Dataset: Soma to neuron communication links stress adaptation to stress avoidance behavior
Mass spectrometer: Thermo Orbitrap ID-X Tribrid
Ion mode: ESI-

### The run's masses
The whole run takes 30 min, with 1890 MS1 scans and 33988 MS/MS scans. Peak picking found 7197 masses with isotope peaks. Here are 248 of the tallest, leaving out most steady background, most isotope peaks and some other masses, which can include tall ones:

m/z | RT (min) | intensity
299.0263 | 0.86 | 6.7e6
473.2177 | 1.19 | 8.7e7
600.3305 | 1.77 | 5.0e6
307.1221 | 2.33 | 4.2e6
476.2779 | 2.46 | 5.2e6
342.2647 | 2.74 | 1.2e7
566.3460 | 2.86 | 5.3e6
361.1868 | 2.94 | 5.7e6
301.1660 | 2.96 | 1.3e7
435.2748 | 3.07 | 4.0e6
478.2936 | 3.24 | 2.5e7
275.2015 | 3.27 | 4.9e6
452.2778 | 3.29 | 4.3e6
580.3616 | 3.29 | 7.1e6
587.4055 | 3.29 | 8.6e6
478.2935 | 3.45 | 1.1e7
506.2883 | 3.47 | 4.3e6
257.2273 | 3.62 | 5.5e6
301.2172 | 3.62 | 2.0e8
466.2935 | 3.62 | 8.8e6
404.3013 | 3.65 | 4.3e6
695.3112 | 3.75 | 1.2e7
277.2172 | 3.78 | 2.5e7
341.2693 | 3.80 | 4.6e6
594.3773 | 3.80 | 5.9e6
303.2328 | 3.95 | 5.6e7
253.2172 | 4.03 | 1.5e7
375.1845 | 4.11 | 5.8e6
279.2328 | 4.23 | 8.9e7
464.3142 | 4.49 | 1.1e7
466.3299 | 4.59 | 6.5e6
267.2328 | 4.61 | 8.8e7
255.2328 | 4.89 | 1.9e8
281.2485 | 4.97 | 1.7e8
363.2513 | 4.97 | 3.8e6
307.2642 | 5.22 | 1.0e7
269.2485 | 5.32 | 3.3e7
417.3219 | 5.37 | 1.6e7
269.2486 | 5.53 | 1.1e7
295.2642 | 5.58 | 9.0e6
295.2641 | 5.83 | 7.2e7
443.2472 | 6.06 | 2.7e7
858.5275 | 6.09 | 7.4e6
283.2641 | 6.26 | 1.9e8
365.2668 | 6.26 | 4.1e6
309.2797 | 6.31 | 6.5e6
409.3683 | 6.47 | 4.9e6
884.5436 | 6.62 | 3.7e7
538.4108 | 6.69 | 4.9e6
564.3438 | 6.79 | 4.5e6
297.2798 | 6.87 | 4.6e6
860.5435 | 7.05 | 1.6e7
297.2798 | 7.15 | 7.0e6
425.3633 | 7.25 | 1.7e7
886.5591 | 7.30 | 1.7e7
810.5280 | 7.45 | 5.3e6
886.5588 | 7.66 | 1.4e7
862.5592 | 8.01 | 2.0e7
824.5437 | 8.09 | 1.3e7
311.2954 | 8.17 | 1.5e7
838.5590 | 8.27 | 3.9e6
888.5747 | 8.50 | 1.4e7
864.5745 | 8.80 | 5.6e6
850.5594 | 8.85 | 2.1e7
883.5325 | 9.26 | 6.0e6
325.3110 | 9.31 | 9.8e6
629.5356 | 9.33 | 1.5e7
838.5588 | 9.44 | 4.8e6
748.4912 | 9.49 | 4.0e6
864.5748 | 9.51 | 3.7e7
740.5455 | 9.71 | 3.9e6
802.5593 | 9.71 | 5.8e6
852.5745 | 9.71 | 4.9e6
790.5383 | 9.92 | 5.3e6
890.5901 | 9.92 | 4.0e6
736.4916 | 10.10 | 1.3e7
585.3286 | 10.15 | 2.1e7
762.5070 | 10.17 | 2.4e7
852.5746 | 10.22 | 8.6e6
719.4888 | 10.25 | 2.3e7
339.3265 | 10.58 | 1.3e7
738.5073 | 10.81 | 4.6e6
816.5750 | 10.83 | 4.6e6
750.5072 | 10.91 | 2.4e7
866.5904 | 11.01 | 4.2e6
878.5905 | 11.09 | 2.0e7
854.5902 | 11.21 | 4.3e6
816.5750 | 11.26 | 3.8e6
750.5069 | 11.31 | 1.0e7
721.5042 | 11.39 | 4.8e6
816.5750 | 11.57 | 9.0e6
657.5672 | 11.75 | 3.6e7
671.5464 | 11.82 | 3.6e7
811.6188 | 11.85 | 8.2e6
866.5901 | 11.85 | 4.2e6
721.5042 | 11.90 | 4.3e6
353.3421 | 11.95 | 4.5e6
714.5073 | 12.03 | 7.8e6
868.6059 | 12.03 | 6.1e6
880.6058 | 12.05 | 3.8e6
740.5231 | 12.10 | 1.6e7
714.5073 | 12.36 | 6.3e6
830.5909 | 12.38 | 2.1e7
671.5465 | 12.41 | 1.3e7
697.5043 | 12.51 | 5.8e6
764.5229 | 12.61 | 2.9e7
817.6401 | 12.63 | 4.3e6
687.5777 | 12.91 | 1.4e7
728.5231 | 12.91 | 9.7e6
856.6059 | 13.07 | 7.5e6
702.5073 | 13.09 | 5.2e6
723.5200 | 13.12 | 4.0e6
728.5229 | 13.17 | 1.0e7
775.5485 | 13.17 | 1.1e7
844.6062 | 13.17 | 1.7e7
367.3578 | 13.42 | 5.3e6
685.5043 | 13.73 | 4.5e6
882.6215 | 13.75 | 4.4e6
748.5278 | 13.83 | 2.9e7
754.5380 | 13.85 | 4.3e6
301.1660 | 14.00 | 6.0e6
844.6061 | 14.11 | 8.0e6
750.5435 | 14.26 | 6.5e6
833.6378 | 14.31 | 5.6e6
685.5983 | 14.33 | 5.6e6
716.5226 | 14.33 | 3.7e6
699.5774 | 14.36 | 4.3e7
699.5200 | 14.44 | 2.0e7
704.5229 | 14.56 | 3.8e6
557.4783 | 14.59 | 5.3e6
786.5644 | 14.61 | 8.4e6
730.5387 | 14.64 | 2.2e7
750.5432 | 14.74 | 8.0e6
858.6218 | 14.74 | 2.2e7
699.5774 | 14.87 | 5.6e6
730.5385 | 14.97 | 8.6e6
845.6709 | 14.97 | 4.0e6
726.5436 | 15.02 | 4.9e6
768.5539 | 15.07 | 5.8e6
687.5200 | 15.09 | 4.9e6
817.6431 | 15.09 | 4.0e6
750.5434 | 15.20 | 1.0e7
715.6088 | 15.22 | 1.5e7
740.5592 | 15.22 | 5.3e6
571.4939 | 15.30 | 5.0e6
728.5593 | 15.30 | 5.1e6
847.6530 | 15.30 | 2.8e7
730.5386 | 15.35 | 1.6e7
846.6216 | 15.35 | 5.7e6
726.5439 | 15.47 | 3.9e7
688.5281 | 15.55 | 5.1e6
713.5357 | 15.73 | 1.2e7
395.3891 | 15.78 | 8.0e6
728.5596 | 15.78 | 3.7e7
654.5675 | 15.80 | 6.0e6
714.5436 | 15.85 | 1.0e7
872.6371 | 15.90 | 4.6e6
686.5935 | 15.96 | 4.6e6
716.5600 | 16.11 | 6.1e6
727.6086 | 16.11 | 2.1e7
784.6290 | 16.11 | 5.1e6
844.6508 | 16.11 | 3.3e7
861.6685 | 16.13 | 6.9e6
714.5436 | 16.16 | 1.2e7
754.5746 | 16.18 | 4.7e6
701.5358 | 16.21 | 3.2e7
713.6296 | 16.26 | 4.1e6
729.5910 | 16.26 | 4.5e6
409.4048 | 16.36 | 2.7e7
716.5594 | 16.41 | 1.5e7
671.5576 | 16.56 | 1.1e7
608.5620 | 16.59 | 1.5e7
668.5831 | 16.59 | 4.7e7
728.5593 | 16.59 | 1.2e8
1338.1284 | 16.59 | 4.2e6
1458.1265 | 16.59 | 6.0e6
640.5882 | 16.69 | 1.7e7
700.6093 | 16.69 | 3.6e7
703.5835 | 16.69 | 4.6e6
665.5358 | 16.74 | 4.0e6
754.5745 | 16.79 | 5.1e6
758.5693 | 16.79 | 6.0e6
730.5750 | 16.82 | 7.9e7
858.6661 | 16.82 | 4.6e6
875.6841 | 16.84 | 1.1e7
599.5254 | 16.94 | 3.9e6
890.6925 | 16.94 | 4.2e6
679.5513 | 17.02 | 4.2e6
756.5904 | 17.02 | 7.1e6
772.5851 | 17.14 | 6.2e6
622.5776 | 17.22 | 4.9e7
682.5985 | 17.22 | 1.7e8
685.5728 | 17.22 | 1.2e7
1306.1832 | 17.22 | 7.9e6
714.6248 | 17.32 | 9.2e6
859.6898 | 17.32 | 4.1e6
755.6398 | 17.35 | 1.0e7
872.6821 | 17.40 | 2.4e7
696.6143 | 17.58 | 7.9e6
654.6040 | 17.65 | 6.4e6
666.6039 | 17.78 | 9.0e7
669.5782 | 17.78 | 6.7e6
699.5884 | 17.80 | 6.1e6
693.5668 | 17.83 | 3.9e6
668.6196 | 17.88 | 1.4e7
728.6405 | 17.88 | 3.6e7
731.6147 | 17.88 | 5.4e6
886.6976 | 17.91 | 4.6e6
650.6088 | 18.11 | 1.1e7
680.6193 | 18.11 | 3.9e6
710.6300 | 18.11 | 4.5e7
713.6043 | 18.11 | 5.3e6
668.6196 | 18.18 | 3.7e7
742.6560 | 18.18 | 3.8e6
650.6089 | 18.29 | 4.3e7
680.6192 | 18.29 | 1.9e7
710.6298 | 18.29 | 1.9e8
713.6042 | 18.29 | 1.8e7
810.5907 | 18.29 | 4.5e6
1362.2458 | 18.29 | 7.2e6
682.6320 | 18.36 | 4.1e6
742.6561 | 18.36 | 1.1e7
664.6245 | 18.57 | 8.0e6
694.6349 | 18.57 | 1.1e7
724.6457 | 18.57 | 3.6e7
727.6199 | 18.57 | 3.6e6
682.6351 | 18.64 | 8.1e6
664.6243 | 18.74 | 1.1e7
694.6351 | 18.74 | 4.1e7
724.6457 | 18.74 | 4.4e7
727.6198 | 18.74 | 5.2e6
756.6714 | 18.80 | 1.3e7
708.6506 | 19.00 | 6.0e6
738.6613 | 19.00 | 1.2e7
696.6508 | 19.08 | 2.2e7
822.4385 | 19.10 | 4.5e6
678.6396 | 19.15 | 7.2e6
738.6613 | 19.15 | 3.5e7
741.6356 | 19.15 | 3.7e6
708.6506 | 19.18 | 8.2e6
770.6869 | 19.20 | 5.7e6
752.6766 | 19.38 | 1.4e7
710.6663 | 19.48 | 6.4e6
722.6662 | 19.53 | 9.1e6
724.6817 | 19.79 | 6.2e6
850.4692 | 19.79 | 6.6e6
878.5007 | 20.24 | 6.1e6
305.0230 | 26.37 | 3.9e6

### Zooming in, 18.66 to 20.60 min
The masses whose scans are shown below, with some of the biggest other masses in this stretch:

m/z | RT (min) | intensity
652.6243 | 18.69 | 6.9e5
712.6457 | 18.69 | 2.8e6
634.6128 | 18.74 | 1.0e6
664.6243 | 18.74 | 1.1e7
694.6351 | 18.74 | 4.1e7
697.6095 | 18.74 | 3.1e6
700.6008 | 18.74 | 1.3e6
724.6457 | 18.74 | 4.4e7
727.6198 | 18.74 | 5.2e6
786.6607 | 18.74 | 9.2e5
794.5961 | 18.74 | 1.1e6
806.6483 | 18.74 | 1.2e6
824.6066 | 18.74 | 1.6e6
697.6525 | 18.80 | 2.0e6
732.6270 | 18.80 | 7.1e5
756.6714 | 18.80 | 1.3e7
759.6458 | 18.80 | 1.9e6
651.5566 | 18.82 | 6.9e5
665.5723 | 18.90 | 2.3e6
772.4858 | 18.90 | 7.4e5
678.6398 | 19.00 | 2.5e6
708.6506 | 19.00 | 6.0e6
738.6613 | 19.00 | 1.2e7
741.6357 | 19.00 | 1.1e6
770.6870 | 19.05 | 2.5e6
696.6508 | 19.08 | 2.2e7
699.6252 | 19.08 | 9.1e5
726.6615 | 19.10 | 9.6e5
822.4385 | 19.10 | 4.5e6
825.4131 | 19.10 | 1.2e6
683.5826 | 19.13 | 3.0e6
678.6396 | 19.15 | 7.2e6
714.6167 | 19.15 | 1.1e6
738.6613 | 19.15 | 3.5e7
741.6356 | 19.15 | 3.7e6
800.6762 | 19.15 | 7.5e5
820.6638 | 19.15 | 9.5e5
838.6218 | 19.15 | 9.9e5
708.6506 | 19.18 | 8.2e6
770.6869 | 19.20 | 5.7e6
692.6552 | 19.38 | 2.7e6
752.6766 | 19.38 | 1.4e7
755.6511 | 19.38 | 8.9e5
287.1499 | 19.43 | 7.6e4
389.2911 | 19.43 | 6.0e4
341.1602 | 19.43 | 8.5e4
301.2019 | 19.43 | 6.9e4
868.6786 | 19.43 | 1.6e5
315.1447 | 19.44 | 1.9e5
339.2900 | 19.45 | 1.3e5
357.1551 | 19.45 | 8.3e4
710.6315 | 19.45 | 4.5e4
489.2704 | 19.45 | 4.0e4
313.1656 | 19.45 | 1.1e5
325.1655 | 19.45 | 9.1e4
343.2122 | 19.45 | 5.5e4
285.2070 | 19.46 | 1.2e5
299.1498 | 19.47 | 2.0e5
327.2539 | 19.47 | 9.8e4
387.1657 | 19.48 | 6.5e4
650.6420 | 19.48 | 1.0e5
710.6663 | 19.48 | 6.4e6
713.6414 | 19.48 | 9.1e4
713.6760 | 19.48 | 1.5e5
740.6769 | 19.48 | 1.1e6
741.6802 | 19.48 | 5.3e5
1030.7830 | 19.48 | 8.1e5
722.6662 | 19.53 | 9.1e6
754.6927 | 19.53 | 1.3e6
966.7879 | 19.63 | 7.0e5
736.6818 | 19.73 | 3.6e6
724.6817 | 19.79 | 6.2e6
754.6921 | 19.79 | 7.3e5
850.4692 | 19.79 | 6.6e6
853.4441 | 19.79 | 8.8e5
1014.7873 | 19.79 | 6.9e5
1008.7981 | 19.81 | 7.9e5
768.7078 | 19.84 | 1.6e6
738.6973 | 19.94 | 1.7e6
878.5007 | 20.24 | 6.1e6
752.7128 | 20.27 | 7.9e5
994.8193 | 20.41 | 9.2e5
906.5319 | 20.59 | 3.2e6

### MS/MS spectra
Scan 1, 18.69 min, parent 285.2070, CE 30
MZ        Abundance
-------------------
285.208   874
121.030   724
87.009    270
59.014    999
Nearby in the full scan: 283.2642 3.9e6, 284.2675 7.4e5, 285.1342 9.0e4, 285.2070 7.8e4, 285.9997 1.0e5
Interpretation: Composition C16H29O4-; not identified further. Estimated probability 1.00.
Fragment ions:
m/z 285.208 C16H29O4- (precursor)
m/z 121.030 C7H5O2-
m/z 87.009 C3H3O3- (loss of C13H26O)
m/z 59.014 C2H3O2-

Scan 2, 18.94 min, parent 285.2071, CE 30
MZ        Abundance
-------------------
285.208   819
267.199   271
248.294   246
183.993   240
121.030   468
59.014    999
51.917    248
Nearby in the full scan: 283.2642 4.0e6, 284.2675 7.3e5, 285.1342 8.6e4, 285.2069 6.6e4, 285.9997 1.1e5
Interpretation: Composition C16H29O4-; not identified further. A better scan would help confirm this. Estimated probability 0.94. The spectrum may be mixed.
Fragment ions:
m/z 285.208 C16H29O4- (precursor)
m/z 121.030 C7H5O2-
m/z 59.014 C2H3O2-

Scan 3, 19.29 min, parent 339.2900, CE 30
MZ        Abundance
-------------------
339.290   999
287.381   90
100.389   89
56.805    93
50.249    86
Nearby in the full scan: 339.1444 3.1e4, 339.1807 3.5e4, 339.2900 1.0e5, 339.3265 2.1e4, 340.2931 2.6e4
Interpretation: Tentative composition C21H39O3-. A better scan would help confirm this. The spectrum may be mixed.

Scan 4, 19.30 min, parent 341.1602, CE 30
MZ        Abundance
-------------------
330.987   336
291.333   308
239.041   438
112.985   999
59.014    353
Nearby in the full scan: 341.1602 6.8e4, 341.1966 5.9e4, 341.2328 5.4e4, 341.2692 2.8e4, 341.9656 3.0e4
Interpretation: Tentative composition C17H25O7-. A better scan would help confirm this. Much of the strong signal is not assigned to this ion. The spectrum may be mixed.

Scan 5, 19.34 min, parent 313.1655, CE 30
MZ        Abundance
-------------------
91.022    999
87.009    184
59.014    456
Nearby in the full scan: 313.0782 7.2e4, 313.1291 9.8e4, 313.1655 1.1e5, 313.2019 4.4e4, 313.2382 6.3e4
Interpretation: Tentative composition C16H25O6-. A better scan would help confirm this. The spectrum may be mixed.

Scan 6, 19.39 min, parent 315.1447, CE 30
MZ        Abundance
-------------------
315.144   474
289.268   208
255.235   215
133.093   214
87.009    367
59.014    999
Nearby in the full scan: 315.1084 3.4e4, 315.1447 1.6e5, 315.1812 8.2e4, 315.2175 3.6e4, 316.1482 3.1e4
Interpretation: Composition C15H23O7-; not identified further. A better scan would help confirm this. Estimated probability 0.93. The spectrum may be mixed.
Fragment ions:
m/z 315.144 C15H23O7- (precursor)
m/z 87.009 C3H3O3-
m/z 59.014 C2H3O2-

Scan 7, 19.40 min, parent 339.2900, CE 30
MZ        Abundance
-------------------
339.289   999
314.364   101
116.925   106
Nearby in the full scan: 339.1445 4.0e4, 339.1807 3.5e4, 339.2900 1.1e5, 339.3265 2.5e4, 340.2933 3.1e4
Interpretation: Tentative composition C21H39O3-. A better scan would help confirm this. The spectrum may be mixed.

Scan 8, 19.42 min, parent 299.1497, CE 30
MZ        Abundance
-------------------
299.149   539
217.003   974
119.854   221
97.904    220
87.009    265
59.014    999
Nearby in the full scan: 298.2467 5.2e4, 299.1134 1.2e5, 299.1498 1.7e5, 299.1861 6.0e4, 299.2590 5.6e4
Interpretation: Tentative composition C15H23O6-. The spectrum may be mixed.

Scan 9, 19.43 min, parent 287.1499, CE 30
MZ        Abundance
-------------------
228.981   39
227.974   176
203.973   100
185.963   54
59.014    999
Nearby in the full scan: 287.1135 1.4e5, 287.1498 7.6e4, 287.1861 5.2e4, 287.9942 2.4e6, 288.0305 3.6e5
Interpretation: Tentative composition C14H23O6-. Estimated probability 0.57. The spectrum may be mixed.
Fragment ions:
m/z 59.014 C2H3O2-

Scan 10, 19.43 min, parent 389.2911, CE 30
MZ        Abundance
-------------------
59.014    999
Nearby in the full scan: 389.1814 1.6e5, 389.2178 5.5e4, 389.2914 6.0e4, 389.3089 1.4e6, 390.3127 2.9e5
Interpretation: Composition C21H41O6-; not identified further. A better scan would help confirm this. Estimated probability 0.94. The spectrum may be mixed.
Fragment ions:
m/z 59.014 C2H3O2-

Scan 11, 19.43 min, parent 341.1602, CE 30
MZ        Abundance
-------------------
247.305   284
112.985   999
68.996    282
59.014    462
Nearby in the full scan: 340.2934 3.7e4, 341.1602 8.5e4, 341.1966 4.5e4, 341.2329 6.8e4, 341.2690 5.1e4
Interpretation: Tentative composition C17H25O7-. This ion alone may not settle the call. The spectrum may be mixed.

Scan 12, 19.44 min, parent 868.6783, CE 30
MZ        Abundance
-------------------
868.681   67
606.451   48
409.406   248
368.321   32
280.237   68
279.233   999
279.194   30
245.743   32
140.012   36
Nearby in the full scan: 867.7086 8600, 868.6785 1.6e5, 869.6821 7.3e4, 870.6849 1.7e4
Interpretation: Tentative composition C50H95NO8P-.
Fragment ions:
m/z 868.681 C50H95NO8P- (precursor)
m/z 606.451 C32H65NO7P-
m/z 409.406 C27H53O2-
m/z 279.233 C18H31O2-

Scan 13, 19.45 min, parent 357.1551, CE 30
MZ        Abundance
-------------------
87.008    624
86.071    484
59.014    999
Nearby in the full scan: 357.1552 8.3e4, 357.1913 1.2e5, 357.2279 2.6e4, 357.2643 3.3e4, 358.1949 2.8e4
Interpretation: Tentative composition C17H25O8-. Estimated probability 0.79. The spectrum may be mixed.
Fragment ions:
m/z 87.008 C3H3O3-
m/z 59.014 C2H3O2-

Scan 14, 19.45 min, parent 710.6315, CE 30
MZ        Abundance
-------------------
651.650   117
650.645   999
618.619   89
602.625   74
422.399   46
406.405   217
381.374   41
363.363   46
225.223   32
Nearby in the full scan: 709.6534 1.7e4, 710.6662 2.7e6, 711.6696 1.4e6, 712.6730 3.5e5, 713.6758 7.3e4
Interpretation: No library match. Ranked ion formulas (unconfirmed): C43H84NO6-, score 0.54. Under C43H84NO6-: fragments: 618.619 C41H80NO2-, 602.625 C41H80NO-, 422.399 C27H52NO2-, 406.405 C27H52NO-, 381.374 C25H49O2-, 363.363 C25H47O-. The spectrum may be mixed.

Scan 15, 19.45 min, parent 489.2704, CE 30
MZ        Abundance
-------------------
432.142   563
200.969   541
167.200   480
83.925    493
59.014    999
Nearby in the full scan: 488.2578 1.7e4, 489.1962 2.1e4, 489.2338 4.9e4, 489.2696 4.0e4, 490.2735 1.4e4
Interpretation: Tentative composition C24H41O10-. A better scan would help confirm this. Estimated probability 0.79. The spectrum may be mixed.
Fragment ions:
m/z 59.014 C2H3O2-

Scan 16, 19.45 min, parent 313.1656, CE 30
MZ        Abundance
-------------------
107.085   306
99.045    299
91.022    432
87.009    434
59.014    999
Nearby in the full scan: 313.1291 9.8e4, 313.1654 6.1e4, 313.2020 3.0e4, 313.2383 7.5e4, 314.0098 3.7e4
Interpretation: Tentative composition C16H25O6-. This ion alone may not settle the call. Estimated probability 0.79. The spectrum may be mixed.
Fragment ions:
m/z 99.045 C5H7O2-
m/z 87.009 C3H3O3-
m/z 59.014 C2H3O2-

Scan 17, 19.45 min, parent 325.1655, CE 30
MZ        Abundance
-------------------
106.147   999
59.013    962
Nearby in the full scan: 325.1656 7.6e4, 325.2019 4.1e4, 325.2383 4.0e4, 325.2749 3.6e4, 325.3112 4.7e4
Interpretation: Tentative composition C17H25O6-. This ion alone may not settle the call. The spectrum may be mixed.

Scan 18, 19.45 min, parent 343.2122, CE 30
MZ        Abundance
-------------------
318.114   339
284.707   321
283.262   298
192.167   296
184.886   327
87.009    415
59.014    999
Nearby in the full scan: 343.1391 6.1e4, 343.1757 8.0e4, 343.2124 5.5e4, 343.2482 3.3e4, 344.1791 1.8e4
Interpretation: Tentative composition C18H31O6-. A better scan would help confirm this. The spectrum may be mixed.

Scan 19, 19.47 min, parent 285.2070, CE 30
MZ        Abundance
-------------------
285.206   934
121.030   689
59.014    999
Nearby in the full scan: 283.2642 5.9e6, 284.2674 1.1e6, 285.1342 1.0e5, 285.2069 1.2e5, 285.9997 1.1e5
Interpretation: Tentative composition C16H29O4-. Estimated probability 0.78. The spectrum may be mixed.
Fragment ions:
m/z 285.206 C16H29O4- (precursor)
m/z 121.030 C7H5O2-
m/z 59.014 C2H3O2-

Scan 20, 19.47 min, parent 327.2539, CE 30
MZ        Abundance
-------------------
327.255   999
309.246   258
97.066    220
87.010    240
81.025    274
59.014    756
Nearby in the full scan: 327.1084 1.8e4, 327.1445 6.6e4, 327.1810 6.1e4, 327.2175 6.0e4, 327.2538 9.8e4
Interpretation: Composition C19H35O4-; not identified further. A better scan would help confirm this. Estimated probability 0.91. The spectrum may be mixed.
Fragment ions:
m/z 327.255 C19H35O4- (precursor)
m/z 97.066 C6H9O-
m/z 87.010 C3H3O3-
m/z 59.014 C2H3O2-

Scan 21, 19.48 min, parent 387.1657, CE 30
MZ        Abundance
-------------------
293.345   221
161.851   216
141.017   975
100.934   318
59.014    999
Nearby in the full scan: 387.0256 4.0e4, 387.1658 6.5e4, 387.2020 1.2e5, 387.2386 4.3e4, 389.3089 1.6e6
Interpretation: Tentative composition C18H27O9-. Much of the strong signal is not assigned to this ion. The spectrum may be mixed.

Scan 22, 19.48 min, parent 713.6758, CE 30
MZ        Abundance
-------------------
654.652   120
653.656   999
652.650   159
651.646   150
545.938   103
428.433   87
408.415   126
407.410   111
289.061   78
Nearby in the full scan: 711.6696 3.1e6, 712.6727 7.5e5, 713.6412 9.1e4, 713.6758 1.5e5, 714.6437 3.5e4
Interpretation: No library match. Ranked ion formulas (unconfirmed): C43H89N2O5-, score 0.19. Mass differences fit C2H4O2 to 653.656.

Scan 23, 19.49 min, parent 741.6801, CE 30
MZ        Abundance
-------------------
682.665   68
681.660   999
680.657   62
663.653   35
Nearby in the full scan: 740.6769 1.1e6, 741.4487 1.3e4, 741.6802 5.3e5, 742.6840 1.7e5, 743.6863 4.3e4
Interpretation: Tentative composition C45H90NO6-. The selected precursor is its M+1 isotope peak.

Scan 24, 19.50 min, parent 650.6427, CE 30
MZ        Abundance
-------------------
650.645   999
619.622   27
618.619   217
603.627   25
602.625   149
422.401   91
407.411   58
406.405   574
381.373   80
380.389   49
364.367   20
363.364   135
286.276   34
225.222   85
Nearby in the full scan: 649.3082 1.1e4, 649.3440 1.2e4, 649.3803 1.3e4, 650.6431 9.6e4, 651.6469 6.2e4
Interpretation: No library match. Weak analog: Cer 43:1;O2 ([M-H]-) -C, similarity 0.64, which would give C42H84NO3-. No formula scored well.

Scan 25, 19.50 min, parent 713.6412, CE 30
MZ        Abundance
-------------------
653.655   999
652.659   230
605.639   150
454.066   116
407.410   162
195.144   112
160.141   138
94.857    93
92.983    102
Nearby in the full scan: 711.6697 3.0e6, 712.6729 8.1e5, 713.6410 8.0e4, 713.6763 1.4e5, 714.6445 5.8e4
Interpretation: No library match. Ranked ion formulas (unconfirmed): C42H85N2O6-, score 0.21. The spectrum may be mixed.

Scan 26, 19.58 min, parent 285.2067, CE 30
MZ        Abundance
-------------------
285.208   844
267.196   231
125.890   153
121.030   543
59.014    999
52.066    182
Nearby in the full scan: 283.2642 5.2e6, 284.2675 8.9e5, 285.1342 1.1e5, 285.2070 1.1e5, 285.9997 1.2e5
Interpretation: Composition C16H29O4-; not identified further. Estimated probability 1.00.
Fragment ions:
m/z 285.208 C16H29O4- (precursor)
m/z 267.196 C16H27O3- (loss of H2O)
m/z 121.030 C7H5O2-
m/z 59.014 C2H3O2-

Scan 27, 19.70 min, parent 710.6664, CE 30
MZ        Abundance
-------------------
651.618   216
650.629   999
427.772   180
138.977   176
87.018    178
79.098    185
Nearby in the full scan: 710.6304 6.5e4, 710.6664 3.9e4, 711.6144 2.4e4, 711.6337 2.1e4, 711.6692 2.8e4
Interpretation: Composition C44H88NO5-; not identified further. A better scan would help confirm this. Much of the strong signal is not assigned to this ion. The spectrum may be mixed.

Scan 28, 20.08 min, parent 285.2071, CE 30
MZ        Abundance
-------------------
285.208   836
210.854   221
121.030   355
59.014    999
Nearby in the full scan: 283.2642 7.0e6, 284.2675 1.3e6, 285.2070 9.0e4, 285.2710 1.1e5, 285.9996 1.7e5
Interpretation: Composition C16H29O4-; not identified further. Estimated probability 0.91.
Fragment ions:
m/z 285.208 C16H29O4- (precursor)
m/z 121.030 C7H5O2-
m/z 59.014 C2H3O2-

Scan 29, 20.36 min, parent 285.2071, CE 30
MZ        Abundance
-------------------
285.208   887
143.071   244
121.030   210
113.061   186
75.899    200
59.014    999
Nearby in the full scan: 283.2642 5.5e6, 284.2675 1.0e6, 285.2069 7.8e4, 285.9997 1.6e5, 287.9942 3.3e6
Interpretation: Composition C16H29O4-; not identified further. Estimated probability 0.94.
Fragment ions:
m/z 285.208 C16H29O4- (precursor)
m/z 143.071 C7H11O3- (loss of C9H18O)
m/z 121.030 C7H5O2-
m/z 113.061 C6H9O2- (loss of C10H20O2)
m/z 59.014 C2H3O2-

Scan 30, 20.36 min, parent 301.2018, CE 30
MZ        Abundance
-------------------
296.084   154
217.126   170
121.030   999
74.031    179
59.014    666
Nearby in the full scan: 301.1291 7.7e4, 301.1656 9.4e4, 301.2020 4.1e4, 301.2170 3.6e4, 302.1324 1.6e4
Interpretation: Composition C16H29O5-; not identified further. Estimated probability 0.90.
Fragment ions:
m/z 121.030 C7H5O2-
m/z 59.014 C2H3O2-

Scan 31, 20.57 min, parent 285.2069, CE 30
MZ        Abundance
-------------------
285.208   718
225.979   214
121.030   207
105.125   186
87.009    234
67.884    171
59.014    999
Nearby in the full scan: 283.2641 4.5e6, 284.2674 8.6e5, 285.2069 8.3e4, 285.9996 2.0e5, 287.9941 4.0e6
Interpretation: Composition C16H29O4-; not identified further. Estimated probability 0.99.
Fragment ions:
m/z 285.208 C16H29O4- (precursor)
m/z 121.030 C7H5O2-
m/z 87.009 C3H3O3- (loss of C13H26O)
m/z 59.014 C2H3O2-

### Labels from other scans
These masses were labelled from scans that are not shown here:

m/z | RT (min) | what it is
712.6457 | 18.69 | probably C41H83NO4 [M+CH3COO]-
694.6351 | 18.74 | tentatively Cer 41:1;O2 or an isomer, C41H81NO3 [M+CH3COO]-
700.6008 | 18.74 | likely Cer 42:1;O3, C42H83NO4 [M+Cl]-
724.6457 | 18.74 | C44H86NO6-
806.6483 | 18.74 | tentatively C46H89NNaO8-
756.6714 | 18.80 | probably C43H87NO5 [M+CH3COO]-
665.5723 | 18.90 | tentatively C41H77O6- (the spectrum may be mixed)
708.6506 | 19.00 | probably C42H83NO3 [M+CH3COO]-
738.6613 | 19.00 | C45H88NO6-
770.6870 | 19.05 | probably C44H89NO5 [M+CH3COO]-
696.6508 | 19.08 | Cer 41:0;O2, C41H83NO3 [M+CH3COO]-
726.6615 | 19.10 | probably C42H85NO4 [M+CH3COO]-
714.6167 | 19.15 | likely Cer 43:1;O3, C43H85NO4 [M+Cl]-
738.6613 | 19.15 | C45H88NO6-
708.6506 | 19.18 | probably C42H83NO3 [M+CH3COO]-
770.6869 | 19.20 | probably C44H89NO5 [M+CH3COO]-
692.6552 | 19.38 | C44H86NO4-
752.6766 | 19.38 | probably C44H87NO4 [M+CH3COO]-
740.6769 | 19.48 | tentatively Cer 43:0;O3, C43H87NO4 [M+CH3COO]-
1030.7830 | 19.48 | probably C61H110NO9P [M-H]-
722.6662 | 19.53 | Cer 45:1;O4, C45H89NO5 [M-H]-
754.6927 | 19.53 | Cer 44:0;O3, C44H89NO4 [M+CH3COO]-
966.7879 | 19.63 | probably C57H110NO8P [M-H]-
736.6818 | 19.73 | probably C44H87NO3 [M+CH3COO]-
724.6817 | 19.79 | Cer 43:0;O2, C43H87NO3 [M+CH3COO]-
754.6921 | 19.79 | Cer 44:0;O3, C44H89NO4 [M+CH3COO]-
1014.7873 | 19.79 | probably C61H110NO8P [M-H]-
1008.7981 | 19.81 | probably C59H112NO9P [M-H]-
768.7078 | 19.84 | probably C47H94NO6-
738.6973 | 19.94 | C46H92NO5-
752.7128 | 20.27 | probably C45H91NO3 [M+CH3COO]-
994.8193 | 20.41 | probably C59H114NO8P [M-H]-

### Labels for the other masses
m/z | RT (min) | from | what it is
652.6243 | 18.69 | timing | probably [M-H]- of the molecule that gives 712.6457 (C41H83NO4)
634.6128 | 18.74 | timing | probably [M-H]- of the molecule that gives 694.6351 (tentatively Cer 41:1;O2 or an isomer)
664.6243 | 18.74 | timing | probably [M-H]- of the molecule that gives 700.6008 (likely Cer 42:1;O3)
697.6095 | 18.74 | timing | probably [M+NO3]- of the molecule that gives 694.6351 (tentatively Cer 41:1;O2 or an isomer)
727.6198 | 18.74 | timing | probably [M+NO3]- of the molecule that gives 700.6008 (likely Cer 42:1;O3)
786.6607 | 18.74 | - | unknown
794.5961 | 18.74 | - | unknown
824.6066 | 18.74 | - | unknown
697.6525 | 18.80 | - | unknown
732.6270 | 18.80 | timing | probably [M+Cl]- of the molecule that gives 756.6714 (C43H87NO5)
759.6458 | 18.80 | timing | probably [M+NO3]- of the molecule that gives 756.6714 (C43H87NO5)
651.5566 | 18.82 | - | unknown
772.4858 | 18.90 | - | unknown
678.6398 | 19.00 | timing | probably [M-H]- of the molecule that gives 738.6613 (C43H85NO4)
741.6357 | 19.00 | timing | probably [M+NO3]- of the molecule that gives 738.6613 (C43H85NO4)
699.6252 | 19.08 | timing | probably [M+NO3]- of the molecule that gives 696.6508 (Cer 41:0;O2)
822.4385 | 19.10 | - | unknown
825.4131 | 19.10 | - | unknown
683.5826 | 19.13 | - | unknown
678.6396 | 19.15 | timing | probably [M-H]- of the molecule that gives 714.6167 (likely Cer 43:1;O3)
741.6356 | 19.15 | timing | probably [M+NO3]- of the molecule that gives 714.6167 (likely Cer 43:1;O3)
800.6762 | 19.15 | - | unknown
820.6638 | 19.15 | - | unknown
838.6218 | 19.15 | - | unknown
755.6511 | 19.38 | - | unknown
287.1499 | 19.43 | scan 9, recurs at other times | tentatively C14H23O6- (the spectrum may be mixed) (perhaps background, or a peak's tail)
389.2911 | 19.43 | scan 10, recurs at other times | probably C21H41O6- (the spectrum may be mixed) (perhaps background, or a peak's tail)
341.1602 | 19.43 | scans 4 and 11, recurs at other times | tentatively C17H25O7- (the spectrum may be mixed) (perhaps background, or a peak's tail)
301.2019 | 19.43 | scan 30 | C16H29O5-
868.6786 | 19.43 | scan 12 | tentatively C50H95NO8P-
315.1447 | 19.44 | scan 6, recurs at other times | probably C15H23O7- (the spectrum may be mixed) (perhaps background, or a peak's tail)
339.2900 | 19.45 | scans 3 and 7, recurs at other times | tentatively C21H39O3- (the spectrum may be mixed) (perhaps background, or a peak's tail)
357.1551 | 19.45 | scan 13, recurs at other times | tentatively C17H25O8- (the spectrum may be mixed) (perhaps background, or a peak's tail)
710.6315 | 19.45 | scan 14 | unknown
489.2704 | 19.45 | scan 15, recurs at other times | tentatively C24H41O10- (the spectrum may be mixed) (perhaps background, or a peak's tail)
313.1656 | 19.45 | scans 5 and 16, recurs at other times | tentatively C16H25O6- (the spectrum may be mixed) (perhaps background, or a peak's tail)
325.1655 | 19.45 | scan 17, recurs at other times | tentatively C17H25O6- (the spectrum may be mixed) (perhaps background, or a peak's tail)
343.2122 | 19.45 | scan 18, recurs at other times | tentatively C18H31O6- (the spectrum may be mixed) (perhaps background, or a peak's tail)
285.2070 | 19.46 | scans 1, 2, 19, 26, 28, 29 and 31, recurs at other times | C16H29O4- (perhaps background, or a peak's tail)
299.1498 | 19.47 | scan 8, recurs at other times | tentatively C15H23O6- (the spectrum may be mixed) (perhaps background, or a peak's tail)
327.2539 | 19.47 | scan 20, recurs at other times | probably C19H35O4- (the spectrum may be mixed) (perhaps background, or a peak's tail)
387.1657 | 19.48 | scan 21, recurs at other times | tentatively C18H27O9- (the spectrum may be mixed) (perhaps background, or a peak's tail)
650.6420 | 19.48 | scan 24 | unknown
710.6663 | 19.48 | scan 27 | probably C44H88NO5- (the spectrum may be mixed)
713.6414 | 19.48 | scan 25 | unknown
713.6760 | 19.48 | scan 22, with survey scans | probably an isotope peak of 710.6663
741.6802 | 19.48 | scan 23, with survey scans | probably an isotope peak of 740.6769
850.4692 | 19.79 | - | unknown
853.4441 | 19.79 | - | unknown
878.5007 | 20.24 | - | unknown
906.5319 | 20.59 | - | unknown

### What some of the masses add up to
- At 18.69 min, 2 masses probably come from one molecule, C41H83NO4: 712.6457 [M+CH3COO]- and 652.6243 [M-H]-.
- At 18.74 min, 3 masses probably come from one molecule, likely Cer 42:1;O3 (C42H83NO4): 700.6008 [M+Cl]-, 664.6243 [M-H]- and 727.6198 [M+NO3]-.
- At 18.74 min, 3 masses probably come from one molecule, tentatively Cer 41:1;O2 or an isomer (C41H81NO3): 694.6351 [M+CH3COO]-, 634.6128 [M-H]- and 697.6095 [M+NO3]-.
- At 18.80 min, 3 masses probably come from one molecule, C43H87NO5: 756.6714 [M+CH3COO]-, 732.6270 [M+Cl]- and 759.6458 [M+NO3]-.
- At 19.00 min, 3 masses probably come from one molecule, C43H85NO4: 738.6613 [M+CH3COO]-, 678.6398 [M-H]- and 741.6357 [M+NO3]-.
- At 19.08 min, 2 masses probably come from one molecule, Cer 41:0;O2 (C41H83NO3): 696.6508 [M+CH3COO]- and 699.6252 [M+NO3]-.
- At 19.15 min, 3 masses probably come from one molecule, likely Cer 43:1;O3 (C43H85NO4): 714.6167 [M+Cl]-, 678.6396 [M-H]- and 741.6356 [M+NO3]-.